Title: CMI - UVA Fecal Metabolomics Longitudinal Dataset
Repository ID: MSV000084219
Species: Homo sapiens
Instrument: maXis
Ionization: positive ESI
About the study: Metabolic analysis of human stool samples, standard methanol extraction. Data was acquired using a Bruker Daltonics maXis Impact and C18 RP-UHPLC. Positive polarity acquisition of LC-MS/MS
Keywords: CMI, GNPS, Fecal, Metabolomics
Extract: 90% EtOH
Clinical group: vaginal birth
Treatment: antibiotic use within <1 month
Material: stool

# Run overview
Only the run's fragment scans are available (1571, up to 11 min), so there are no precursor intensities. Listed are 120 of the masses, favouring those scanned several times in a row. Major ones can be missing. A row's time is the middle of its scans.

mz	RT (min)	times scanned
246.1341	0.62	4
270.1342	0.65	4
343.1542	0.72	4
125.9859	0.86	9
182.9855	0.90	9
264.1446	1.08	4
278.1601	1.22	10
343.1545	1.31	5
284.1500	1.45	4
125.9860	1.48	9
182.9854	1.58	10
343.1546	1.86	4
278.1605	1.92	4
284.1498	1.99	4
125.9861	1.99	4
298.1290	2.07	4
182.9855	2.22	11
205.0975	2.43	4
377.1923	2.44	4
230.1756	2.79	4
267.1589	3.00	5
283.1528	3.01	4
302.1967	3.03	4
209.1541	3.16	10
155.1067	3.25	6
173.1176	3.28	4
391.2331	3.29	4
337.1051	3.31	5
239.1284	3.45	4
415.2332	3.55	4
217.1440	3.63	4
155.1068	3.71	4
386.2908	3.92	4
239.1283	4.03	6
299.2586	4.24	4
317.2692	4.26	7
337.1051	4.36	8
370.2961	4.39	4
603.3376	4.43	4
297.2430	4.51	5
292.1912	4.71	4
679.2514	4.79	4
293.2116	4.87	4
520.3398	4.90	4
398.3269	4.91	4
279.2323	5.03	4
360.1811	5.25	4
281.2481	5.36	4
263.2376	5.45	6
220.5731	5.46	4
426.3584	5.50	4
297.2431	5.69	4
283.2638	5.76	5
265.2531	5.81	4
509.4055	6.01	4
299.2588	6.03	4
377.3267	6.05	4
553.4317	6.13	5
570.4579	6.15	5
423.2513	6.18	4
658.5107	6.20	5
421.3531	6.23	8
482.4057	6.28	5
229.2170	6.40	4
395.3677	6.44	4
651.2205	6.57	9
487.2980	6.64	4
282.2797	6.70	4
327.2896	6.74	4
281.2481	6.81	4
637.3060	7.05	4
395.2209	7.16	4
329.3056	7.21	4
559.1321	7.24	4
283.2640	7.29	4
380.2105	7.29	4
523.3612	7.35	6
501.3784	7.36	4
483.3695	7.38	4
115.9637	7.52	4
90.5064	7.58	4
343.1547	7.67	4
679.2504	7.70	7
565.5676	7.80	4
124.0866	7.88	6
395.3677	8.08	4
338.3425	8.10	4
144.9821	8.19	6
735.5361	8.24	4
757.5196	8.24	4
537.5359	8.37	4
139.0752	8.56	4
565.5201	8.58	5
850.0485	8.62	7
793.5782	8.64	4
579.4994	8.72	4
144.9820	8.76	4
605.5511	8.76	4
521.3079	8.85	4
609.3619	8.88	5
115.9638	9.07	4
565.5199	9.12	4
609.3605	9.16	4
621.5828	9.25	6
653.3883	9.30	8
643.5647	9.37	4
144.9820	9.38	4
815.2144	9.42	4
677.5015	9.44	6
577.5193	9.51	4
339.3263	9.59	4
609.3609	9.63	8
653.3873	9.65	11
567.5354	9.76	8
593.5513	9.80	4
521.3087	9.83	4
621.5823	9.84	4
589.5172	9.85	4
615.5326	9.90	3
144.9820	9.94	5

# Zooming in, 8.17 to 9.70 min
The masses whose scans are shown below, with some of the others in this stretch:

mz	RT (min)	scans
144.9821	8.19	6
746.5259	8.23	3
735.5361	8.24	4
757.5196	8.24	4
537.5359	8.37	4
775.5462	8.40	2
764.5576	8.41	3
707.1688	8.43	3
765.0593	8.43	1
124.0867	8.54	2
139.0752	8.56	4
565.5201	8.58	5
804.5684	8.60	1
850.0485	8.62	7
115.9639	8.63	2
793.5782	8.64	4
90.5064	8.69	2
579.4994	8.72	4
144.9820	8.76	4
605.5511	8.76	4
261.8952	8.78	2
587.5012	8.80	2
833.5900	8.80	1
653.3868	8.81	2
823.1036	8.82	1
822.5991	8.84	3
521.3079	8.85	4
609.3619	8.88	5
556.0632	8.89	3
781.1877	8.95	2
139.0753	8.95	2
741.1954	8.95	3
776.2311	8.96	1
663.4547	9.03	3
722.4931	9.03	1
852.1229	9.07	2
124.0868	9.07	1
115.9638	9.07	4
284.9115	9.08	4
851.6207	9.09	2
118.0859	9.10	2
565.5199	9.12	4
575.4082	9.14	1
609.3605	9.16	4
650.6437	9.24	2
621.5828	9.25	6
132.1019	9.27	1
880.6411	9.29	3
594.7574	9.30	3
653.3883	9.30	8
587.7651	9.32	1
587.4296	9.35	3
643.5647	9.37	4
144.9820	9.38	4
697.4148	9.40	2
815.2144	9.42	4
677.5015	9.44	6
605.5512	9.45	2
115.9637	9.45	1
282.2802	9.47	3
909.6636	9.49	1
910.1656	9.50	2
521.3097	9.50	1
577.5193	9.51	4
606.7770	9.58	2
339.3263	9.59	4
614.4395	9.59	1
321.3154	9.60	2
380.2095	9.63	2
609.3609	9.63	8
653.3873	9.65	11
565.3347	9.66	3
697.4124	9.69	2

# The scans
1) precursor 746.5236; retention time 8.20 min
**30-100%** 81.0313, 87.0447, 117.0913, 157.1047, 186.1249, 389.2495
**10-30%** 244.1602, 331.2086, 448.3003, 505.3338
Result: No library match. No formula scored well.

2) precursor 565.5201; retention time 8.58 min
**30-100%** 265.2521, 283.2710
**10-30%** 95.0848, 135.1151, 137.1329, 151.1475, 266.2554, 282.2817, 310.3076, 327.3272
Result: The ion is C36H69O4+. Class: Fatty Acyls.
Assigned peaks: 95.0848 C7H11+ | 137.1329 C10H17+ | 151.1475 C11H19+ | 265.2521 C18H33O+

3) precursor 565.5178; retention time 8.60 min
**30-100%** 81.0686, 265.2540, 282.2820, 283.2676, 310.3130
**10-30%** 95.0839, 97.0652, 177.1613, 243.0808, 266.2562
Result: Best ion formula, uncertain: C36H69O4+. A better scan would help confirm this.

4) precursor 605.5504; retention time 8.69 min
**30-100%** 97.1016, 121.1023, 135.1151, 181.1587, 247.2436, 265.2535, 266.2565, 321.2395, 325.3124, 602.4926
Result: The ion is C39H73O4+.

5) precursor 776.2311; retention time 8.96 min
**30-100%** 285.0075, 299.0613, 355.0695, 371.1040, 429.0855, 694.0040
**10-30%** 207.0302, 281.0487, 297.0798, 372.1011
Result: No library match. No formula scored well.

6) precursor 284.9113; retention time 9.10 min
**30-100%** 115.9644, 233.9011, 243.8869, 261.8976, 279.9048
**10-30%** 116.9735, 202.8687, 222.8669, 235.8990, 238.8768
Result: Reads as inorganic or metal-containing ion.

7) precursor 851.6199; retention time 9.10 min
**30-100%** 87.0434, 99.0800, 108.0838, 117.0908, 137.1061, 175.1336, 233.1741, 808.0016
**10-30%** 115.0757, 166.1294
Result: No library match. No formula scored well. Fragments with one fitting formula: 117.0908 C6H13O2+, 99.0800 C6H11O+, 87.0434 C4H7O2+.

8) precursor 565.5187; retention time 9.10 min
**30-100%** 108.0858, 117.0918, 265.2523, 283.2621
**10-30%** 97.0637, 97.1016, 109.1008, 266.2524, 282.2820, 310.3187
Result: Best ion formula, uncertain: C36H69O4+. A better scan would help confirm this.

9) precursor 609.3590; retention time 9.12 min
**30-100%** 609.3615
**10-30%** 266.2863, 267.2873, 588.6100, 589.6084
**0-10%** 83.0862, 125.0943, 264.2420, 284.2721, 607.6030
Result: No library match. No formula scored well.

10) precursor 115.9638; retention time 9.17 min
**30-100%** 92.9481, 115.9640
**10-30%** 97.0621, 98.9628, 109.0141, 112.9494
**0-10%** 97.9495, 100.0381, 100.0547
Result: Reads as inorganic or metal-containing ion. A better scan would help confirm this.

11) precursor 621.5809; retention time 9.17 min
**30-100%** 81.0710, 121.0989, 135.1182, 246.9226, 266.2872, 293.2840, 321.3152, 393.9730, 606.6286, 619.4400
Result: The ion is C40H77O4+. A better scan would help confirm this.

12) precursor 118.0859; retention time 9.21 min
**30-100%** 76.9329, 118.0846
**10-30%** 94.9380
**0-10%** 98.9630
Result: Best ion formula, uncertain: C5H12NO2+. A better scan would help confirm this.

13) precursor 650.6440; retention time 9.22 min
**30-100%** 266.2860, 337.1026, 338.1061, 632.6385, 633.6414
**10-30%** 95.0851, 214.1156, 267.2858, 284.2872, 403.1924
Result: The ion is C42H84NO3+. A better scan would help confirm this.

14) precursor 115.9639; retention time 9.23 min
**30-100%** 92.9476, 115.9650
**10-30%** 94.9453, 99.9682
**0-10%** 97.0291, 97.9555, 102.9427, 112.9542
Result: Reads as inorganic or metal-containing ion.

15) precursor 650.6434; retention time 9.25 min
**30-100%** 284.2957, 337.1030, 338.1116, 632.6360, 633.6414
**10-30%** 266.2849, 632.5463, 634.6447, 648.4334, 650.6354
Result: The ion is C42H84NO3+. A better scan would help confirm this.

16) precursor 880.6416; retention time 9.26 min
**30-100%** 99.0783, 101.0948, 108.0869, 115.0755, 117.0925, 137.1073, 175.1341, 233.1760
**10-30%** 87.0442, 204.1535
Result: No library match. No formula scored well. Fragments with one fitting formula: 137.1073 C8H13N2+, 115.0755 C6H11O2+, 87.0442 C4H7O2+.

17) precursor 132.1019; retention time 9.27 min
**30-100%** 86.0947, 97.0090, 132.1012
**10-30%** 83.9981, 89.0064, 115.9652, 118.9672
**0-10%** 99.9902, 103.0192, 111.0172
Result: The ion is C6H14NO2+. A better scan would help confirm this.

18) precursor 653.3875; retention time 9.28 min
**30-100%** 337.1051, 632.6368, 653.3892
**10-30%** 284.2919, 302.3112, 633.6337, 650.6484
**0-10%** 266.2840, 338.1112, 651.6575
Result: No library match. No formula scored well.

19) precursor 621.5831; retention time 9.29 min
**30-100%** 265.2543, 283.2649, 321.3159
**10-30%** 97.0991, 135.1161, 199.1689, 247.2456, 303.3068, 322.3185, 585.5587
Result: The ion is C40H77O4+.

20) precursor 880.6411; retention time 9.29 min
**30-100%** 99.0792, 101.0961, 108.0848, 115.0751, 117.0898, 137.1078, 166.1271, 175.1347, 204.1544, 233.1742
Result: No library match. No formula scored well. Fragments with one fitting formula: 115.0751 C6H11O2+, 101.0961 C6H13O+.

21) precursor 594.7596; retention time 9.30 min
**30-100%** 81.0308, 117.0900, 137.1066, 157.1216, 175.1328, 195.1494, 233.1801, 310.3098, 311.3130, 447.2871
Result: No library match. No formula scored well. Fragments with one fitting formula: 157.1216 C9H17O2+, 137.1066 C8H13N2+.

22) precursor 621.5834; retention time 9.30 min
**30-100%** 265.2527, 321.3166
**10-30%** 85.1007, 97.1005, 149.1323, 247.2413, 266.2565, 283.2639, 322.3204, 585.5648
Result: The ion is C40H77O4+.
Assigned peaks: 85.1007 C6H13+ | 97.1005 C7H13+ | 149.1323 C11H17+ | 247.2413 C18H31+ | 265.2527 C18H33O+

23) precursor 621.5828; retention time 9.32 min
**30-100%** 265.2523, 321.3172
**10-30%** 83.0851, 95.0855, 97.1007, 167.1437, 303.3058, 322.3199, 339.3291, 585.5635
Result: The ion is C40H77O4+.

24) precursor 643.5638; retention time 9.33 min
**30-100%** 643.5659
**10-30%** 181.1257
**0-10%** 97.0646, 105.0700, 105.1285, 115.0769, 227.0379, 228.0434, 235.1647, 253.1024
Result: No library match. No formula scored well. Fragments with one fitting formula: 105.0700 C8H9+, 97.0646 C6H9O+.

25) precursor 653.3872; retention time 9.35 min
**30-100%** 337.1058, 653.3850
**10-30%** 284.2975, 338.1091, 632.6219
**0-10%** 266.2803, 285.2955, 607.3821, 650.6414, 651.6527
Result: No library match. No formula scored well.

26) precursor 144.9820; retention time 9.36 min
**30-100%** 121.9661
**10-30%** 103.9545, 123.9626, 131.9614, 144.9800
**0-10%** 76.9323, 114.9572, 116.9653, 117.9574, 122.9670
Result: Reads as inorganic or metal-containing ion.

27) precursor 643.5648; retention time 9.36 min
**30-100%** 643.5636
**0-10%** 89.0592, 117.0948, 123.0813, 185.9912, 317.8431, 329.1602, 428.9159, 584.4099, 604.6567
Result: Best ion formula, uncertain: C40H76NaO4+. This ion alone may not settle the call.

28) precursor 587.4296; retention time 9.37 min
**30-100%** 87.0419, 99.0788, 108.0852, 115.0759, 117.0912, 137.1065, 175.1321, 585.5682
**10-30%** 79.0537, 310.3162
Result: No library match. No formula scored well. Fragments with one fitting formula: 137.1065 C8H13N2+, 117.0912 C6H13O2+, 79.0537 C6H7+.

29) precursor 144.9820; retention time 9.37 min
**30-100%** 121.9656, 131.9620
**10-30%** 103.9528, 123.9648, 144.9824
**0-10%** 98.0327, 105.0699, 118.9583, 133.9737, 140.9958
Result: Reads as inorganic or metal-containing ion.

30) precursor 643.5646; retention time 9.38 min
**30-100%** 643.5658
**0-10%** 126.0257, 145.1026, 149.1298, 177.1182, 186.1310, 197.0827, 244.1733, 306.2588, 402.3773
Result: The ion is C40H76NaO4+. This ion alone may not settle the call.

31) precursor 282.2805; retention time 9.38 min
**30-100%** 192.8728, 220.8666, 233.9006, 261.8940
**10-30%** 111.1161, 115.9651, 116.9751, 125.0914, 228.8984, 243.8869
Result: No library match. No formula scored well.

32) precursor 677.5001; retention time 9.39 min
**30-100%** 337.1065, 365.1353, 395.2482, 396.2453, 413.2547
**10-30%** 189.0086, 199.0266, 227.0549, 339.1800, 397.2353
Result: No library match. No formula scored well.

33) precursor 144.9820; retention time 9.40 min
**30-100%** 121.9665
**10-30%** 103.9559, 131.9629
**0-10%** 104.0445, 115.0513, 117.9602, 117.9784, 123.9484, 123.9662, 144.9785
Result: Reads as inorganic or metal-containing ion.

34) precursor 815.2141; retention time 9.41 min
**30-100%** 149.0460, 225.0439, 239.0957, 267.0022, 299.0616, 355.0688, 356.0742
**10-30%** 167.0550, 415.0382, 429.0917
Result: Reads as siloxane background ion.

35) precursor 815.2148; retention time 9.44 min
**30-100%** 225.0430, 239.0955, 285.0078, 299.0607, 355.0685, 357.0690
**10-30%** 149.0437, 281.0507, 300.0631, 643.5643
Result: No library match. No formula scored well.

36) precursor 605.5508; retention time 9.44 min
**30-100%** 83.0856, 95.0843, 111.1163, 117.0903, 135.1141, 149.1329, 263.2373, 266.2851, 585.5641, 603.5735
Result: Best ion formula, uncertain: C39H73O4+.

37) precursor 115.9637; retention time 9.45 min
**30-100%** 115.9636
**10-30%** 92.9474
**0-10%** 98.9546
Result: Reads as inorganic or metal-containing ion. A better scan would help confirm this.

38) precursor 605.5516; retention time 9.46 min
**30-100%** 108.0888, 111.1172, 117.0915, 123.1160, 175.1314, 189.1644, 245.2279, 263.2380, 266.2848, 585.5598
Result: Best ion formula, uncertain: C39H73O4+.

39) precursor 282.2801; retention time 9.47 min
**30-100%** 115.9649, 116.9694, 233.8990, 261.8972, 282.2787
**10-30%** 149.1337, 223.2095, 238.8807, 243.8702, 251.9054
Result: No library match. No formula scored well.

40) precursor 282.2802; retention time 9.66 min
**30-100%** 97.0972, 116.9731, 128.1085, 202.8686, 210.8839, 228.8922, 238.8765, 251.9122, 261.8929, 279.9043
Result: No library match. No formula scored well.

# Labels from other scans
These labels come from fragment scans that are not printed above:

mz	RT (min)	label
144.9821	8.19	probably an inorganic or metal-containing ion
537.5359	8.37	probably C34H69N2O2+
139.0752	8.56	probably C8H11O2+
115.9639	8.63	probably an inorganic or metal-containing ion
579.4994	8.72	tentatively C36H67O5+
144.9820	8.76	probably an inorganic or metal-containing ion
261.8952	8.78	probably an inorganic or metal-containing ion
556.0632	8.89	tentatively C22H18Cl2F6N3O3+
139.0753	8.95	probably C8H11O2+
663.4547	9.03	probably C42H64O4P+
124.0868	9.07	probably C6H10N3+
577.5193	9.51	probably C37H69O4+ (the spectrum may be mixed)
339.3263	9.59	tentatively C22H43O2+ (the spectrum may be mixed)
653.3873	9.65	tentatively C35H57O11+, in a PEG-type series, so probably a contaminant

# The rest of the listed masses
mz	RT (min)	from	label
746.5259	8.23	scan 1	unlabelled
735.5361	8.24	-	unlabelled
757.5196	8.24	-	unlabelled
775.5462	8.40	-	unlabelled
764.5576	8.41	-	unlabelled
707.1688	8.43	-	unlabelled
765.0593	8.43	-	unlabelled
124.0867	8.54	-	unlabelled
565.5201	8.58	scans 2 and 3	C36H69O4+
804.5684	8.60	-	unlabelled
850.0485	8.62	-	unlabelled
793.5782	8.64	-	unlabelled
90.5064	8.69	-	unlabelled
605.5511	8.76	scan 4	probably C39H73O4+
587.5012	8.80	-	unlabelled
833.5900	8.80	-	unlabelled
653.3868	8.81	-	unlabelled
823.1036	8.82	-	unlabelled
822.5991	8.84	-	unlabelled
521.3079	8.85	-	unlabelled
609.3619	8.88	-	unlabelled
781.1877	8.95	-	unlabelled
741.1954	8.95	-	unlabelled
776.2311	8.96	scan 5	unlabelled
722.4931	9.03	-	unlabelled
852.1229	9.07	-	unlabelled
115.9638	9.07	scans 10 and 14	probably an inorganic or metal-containing ion
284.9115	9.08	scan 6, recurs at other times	probably an inorganic or metal-containing ion (perhaps background, or a peak's tail)
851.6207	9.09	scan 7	unlabelled
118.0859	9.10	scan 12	tentatively C5H12NO2+
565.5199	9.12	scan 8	tentatively C36H69O4+
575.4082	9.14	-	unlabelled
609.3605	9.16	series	probably a PEG-type polymer or detergent, in a series with steps of C2H4O
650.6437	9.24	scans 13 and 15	probably C42H84NO3+
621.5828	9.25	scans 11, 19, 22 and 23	probably C40H77O4+
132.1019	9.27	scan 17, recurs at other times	probably C6H14NO2+ (perhaps background, or a peak's tail)
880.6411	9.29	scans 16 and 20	unlabelled
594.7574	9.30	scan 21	unlabelled
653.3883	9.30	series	probably a PEG-type polymer or detergent, in a series with steps of C2H4O
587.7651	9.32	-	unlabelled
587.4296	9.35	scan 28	unlabelled
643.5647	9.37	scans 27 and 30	tentatively C40H76NaO4+
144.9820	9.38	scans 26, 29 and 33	probably an inorganic or metal-containing ion
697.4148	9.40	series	probably a PEG-type polymer or detergent, in a series with steps of C2H4O
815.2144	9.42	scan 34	probably a siloxane background ion
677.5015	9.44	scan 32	unlabelled
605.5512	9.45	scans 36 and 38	tentatively C39H73O4+
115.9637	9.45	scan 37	probably an inorganic or metal-containing ion
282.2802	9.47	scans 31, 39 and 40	unlabelled
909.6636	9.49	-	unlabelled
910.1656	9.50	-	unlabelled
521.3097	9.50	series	probably a PEG-type polymer or detergent, in a series with steps of C2H4O
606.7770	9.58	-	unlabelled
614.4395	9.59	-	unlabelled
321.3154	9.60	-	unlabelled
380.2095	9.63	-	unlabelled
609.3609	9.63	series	probably a PEG-type polymer or detergent, in a series with steps of C2H4O
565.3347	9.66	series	probably a PEG-type polymer or detergent, in a series with steps of C2H4O
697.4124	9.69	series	probably a PEG-type polymer or detergent, in a series with steps of C2H4O